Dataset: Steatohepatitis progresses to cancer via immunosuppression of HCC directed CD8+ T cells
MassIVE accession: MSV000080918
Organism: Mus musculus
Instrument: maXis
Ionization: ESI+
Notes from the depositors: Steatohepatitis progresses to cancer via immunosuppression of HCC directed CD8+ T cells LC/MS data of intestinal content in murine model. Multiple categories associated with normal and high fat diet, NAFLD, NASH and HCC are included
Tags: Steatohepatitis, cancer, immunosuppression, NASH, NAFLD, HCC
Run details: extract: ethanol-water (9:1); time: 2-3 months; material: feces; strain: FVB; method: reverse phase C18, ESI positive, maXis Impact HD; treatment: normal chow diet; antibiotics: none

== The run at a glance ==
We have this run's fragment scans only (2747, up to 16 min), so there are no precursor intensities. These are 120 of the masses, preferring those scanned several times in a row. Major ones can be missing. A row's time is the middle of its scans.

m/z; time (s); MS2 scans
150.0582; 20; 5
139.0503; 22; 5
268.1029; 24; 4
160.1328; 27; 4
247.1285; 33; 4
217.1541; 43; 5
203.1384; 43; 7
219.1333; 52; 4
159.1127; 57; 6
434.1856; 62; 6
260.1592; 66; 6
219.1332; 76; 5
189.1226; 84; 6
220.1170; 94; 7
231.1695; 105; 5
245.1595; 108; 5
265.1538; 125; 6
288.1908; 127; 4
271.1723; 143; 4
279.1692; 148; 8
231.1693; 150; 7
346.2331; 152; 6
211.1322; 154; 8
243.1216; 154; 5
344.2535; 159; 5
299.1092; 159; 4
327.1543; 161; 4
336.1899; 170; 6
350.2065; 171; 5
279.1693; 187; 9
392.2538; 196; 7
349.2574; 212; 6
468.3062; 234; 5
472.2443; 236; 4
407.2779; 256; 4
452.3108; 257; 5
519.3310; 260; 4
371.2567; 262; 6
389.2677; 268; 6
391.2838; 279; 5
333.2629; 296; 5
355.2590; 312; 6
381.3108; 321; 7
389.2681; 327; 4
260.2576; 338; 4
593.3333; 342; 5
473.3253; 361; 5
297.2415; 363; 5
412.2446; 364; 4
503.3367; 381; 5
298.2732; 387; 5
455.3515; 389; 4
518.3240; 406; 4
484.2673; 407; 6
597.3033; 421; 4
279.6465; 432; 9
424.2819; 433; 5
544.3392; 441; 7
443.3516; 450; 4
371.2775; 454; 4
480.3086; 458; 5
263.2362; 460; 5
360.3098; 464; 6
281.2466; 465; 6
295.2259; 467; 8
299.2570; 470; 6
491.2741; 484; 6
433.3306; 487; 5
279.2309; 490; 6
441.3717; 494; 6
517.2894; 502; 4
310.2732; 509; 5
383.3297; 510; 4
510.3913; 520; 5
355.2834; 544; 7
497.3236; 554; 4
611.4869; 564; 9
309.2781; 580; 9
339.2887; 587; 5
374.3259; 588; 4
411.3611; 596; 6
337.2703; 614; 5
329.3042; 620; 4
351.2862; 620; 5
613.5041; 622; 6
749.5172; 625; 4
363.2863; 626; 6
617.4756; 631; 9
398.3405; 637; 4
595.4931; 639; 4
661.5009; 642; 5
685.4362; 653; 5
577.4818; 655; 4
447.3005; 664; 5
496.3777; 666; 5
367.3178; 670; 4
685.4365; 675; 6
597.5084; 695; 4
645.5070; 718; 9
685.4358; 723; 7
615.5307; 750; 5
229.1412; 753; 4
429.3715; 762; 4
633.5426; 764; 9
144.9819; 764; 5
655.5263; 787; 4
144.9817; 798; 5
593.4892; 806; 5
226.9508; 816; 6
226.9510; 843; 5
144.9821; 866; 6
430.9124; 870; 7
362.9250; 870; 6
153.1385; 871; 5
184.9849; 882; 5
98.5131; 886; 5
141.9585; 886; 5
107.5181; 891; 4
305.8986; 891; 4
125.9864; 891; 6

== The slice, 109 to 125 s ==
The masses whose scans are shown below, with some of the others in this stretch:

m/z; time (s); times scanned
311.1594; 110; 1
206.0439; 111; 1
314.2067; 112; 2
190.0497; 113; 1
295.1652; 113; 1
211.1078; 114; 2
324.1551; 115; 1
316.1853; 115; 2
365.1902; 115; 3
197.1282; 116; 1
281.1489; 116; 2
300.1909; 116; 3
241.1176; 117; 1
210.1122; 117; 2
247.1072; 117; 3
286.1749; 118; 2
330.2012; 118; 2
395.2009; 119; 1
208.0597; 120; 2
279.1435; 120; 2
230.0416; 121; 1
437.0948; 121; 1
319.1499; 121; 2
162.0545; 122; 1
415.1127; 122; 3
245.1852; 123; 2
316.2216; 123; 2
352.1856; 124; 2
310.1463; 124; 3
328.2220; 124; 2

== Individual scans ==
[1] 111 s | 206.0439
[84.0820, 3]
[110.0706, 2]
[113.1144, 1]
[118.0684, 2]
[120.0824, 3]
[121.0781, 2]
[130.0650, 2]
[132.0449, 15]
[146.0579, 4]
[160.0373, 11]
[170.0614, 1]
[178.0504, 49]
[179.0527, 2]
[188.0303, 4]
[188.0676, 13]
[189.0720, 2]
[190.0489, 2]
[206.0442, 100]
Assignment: Mass differences fit CO to 178.0504, C2H2O3 to 132.0449. [M+H]+ of C10H7NO4, probably xanthurenic acid, O=C(O)c1cc(O)c2cccc(O)c2n1. A better scan would help confirm this.
Chance of each structure for C10H7NO4 [M+H]+: xanthurenic acid, O=C(O)c1cc(O)c2cccc(O)c2n1: 70%; not listed: 30%

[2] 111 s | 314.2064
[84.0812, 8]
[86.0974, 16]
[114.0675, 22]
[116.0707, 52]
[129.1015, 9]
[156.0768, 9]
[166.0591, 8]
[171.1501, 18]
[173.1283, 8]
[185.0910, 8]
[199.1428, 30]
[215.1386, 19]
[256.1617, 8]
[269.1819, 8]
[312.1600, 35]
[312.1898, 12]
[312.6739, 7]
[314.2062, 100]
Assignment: Tentative composition C15H28N3O4+.

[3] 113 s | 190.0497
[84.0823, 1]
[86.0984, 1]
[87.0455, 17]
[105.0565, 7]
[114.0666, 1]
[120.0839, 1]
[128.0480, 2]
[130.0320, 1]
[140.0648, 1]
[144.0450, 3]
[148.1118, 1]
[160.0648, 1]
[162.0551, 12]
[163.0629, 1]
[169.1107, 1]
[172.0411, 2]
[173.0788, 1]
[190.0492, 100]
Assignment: Mass differences fit CO to 162.0551, CH2O2 to 144.0450. Likely formula C10H7NO3 ([M+H]+, ion C10H8NO3+). A better scan would help confirm this.
Chance of each structure for C10H7NO3 [M+H]+: 8-hydroxy-2-quinolinecarboxylic acid, O=C(O)c1ccc2cccc(O)c2n1: 10%; not listed: 90%

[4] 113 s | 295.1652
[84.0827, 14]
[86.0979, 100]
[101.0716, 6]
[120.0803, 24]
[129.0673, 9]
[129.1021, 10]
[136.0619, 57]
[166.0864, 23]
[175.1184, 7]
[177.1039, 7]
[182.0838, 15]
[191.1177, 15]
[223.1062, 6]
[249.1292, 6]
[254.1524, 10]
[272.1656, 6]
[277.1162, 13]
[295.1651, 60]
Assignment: Composition C15H23N2O4+; not identified further. A better scan would help confirm this.

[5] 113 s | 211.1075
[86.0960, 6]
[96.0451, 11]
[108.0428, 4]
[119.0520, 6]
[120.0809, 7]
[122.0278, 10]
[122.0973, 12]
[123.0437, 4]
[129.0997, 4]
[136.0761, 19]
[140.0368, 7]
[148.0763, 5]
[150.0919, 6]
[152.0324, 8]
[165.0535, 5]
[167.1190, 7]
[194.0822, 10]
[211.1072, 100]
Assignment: Mass differences fit NH3 to 194.0822, CO2 to 167.1190, C2H5NO2 to 136.0761. Tentative composition C10H15N2O3+.

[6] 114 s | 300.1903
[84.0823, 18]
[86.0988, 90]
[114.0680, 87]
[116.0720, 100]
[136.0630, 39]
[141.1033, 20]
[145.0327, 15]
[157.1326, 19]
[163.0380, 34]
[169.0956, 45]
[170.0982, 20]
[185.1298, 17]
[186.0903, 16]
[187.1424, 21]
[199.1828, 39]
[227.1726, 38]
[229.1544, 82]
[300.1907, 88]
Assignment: Tentative composition C14H26N3O4+. A better scan would help confirm this.

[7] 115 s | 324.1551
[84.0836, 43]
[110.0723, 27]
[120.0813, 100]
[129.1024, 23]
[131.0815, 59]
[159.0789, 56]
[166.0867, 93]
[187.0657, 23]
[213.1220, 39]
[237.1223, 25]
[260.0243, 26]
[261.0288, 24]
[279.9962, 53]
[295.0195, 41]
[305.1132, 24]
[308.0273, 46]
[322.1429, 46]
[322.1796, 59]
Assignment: By mass alone: 166.0867 C9H12NO2+, 131.0815 C5H11N2O2+, 129.1024 C6H13N2O+, 120.0813 C8H10N+. No confident formula. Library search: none.

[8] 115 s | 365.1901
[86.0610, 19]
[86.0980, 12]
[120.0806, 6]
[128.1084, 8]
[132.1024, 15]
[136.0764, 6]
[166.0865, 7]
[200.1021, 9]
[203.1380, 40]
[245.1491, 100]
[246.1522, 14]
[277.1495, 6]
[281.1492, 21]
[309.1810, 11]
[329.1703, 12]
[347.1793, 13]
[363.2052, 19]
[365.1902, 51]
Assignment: Mass differences fit H2O to 347.1793, 2 H2O to 329.1703, C6H10O5 to 203.1380. Tentative composition C15H29N2O8+. The call may need more than this one scan.

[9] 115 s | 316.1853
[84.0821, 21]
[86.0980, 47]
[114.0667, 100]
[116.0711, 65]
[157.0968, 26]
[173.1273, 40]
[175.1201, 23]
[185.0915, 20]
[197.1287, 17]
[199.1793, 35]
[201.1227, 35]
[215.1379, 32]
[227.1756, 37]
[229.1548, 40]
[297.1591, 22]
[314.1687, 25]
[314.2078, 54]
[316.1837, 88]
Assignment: By mass alone: 116.0711 C5H10NO2+. No confident formula. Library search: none.

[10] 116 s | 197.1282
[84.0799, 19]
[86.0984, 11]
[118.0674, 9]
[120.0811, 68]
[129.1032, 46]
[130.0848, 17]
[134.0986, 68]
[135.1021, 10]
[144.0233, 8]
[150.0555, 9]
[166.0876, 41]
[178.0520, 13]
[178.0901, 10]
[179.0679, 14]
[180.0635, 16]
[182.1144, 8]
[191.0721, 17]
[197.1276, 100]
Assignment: Mass differences fit CH5N to 166.0876. Tentative composition C10H17N2O2+.

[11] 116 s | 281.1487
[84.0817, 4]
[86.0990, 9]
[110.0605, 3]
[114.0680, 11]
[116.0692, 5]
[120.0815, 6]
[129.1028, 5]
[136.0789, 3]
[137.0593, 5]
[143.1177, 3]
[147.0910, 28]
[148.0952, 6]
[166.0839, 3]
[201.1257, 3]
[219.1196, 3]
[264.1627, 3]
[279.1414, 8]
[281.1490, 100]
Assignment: [M+H]+ of C14H20N2O4; a weak lead is Tyrosyl-Valine, CC(C)C(NC(=O)C(N)Cc1ccc(O)cc1)C(=O)O or something close to it. A better scan would help confirm this.
Chance of each structure for C14H20N2O4 [M+H]+: Tyrosyl-Valine, CC(C)C(NC(=O)C(N)Cc1ccc(O)cc1)C(=O)O: 28%; CCCC(NC(=O)C(N)Cc1ccc(O)cc1)C(=O)O (in silico): 5%; not listed: 67%

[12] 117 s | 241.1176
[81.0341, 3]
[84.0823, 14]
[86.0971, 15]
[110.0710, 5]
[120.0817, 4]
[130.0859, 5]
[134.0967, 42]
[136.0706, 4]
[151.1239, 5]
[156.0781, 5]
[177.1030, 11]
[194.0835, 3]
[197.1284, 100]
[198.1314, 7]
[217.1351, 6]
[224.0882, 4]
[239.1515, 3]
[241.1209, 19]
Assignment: Mass differences fit CO2 to 197.1284, CH2O2 + H2O to 177.1030. Likely formula C11H16N2O4 ([M+H]+, ion C11H17N2O4+).

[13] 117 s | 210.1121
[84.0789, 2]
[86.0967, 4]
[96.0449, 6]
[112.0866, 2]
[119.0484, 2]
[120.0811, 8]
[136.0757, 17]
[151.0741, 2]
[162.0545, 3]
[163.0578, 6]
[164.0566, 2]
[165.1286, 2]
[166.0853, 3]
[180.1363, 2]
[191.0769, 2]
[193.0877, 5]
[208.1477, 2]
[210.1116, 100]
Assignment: Mass differences fit C3H9NO2 to 119.0484. Likely formula C11H15NO3 ([M+H]+, ion C11H16NO3+).
Chance of each structure for C11H15NO3 [M+H]+: Tyrosine ethyl ester, CCOC(=O)C(N)Cc1ccc(O)cc1: 10%; not listed: 90%

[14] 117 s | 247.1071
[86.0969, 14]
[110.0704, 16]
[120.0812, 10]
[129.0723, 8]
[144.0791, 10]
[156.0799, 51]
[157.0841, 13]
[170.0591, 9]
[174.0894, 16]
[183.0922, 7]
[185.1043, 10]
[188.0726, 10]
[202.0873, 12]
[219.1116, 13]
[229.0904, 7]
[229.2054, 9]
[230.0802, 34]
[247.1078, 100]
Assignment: Mass differences fit NH3 to 230.0802, CO to 219.1116, CH3NO to 202.0873, CH2O2 + H2O to 183.0922. Composition C13H15N2O3+; not identified further.

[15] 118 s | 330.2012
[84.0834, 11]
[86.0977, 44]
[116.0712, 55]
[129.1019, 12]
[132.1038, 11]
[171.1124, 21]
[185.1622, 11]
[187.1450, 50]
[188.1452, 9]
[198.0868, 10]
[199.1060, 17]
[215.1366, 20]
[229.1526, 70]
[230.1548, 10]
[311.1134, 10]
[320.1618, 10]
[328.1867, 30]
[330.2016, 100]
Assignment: Likely formula C15H27N3O5 ([M+H]+, ion C15H28N3O5+).

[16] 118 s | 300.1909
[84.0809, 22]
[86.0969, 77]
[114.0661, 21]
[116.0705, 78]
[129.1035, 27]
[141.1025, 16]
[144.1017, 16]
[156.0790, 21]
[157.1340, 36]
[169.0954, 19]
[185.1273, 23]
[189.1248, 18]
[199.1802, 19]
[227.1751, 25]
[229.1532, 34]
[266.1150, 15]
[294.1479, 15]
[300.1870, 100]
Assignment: By mass alone: 157.1340 C8H17N2O+, 116.0705 C5H10NO2+, 114.0661 C4H8N3O+, 86.0969 C5H12N+, 84.0809 C5H10N+. Tentative formulas, best first: C14H26N3O4+ 0.77. Top candidate: [M+H]+ of C14H25N3O4. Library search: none.

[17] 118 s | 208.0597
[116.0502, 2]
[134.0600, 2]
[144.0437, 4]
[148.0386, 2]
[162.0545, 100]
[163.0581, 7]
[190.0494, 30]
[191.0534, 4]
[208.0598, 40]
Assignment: Composition C10H10NO4+; not identified further.

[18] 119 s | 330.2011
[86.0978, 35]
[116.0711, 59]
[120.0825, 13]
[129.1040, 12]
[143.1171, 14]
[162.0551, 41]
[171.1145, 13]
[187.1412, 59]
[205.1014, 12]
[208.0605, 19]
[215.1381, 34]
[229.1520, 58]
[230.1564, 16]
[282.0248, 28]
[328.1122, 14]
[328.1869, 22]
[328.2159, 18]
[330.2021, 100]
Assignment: Tentative composition C15H28N3O5+.

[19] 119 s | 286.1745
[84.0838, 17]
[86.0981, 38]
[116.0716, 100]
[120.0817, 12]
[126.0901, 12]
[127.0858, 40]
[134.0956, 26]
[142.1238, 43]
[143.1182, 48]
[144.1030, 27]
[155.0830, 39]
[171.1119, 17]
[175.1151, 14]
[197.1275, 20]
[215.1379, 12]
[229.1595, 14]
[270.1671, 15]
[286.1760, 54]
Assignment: Composition C13H24N3O4+; not identified further. A better scan would help confirm this.

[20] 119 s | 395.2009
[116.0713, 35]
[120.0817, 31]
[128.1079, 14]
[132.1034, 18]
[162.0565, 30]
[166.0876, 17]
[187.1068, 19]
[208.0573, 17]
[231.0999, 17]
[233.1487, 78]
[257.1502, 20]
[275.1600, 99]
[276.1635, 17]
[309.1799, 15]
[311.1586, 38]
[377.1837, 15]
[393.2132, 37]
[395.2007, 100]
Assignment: Mass differences fit C6H10O5 to 233.1487. By mass alone: 116.0713 C5H10NO2+. No confident formula. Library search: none.

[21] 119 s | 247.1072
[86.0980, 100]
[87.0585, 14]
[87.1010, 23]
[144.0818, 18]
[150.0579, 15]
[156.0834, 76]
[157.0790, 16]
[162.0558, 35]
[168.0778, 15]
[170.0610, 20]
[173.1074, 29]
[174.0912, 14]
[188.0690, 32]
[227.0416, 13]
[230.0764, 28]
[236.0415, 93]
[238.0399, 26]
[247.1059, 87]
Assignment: Mass differences fit C2H2O3 to 173.1074. By mass alone: 173.1074 C11H13N2+. No confident formula. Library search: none.

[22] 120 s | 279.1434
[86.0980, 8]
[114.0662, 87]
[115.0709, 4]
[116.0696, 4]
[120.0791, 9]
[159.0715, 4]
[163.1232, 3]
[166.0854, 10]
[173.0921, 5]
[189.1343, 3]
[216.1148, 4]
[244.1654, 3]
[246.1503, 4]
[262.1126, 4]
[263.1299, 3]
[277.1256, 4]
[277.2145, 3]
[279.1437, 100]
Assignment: Tentative composition C13H19N4O3+. A better scan would help confirm this.

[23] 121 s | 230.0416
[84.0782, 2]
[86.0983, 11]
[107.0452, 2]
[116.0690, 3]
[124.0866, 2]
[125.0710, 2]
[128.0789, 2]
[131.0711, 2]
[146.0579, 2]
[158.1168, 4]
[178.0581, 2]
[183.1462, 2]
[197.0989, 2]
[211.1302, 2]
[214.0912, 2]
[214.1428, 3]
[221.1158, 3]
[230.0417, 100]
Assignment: Composition C10H9NNaO4+; not identified further. Another ion of the same compound would help confirm this.

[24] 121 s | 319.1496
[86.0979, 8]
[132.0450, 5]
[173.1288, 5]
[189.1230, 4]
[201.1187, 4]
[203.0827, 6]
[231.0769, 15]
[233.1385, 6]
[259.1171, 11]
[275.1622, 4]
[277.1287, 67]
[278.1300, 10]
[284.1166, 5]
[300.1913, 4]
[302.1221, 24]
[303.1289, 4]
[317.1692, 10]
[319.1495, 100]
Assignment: Tentative formulas, best first: C13H23N2O7+ 0.75. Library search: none.

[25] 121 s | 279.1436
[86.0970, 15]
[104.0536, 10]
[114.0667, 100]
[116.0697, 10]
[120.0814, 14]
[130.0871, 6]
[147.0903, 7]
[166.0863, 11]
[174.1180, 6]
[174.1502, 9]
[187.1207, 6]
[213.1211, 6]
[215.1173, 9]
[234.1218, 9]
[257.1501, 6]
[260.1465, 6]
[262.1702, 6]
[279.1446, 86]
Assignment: Tentative composition C13H19N4O3+. A better scan would help confirm this.

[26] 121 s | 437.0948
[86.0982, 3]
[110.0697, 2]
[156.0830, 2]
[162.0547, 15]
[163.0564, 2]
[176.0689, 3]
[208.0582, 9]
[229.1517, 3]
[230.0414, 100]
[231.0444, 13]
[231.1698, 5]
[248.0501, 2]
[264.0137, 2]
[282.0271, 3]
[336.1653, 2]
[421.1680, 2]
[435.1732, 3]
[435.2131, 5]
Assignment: Tentative composition C20H18N2NaO8+.

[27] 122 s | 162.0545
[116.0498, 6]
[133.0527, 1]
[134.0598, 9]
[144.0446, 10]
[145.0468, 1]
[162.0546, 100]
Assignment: Composition C9H8NO2+; not identified further. Likely class: Quinolines and derivatives. May be an in-source fragment.

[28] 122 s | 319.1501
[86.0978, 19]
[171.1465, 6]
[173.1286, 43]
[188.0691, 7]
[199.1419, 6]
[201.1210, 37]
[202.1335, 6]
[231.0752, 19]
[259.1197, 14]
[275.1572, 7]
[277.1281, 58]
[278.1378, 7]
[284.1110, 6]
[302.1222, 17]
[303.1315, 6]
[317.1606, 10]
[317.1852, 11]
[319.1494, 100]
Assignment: Tentative composition C14H19N6O3+. A better scan would help confirm this.

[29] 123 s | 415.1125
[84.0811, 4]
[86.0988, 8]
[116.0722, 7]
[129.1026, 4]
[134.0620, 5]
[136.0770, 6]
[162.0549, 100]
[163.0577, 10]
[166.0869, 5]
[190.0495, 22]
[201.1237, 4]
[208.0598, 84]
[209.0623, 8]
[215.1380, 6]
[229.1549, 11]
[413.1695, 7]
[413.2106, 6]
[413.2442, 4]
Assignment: Composition C20H19N2O8+; not identified further.

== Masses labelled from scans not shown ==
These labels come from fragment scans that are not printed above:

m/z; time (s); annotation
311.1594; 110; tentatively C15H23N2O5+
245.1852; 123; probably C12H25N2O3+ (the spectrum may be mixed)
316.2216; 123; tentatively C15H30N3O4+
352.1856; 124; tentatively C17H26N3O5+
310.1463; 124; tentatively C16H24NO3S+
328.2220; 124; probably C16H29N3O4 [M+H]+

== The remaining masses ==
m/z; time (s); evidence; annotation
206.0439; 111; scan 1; likely xanthurenic acid, C10H7NO4 [M+H]+
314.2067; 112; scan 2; tentatively C15H28N3O4+
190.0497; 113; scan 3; probably C10H7NO3 [M+H]+
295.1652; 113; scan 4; probably C15H23N2O4+
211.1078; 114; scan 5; tentatively C10H15N2O3+
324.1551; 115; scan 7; no label
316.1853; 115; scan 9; no label
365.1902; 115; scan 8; tentatively C15H29N2O8+
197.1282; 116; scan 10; tentatively C10H17N2O2+
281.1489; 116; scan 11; tentatively Tyrosyl-Valine or an isomer, C14H20N2O4 [M+H]+
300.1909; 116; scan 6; tentatively C14H26N3O4+
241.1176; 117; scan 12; probably C11H16N2O4 [M+H]+
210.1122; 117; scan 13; probably C11H15NO3 [M+H]+
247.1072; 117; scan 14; probably C13H15N2O3+
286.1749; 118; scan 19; probably C13H24N3O4+
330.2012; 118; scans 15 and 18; probably C15H27N3O5 [M+H]+
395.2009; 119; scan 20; no label
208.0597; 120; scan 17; C10H10NO4+
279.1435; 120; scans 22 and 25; tentatively C13H19N4O3+
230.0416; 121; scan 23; probably C10H9NNaO4+
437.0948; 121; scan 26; tentatively C20H18N2NaO8+
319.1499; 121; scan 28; tentatively C14H19N6O3+
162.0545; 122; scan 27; C9H8NO2+
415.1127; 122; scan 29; C20H19N2O8+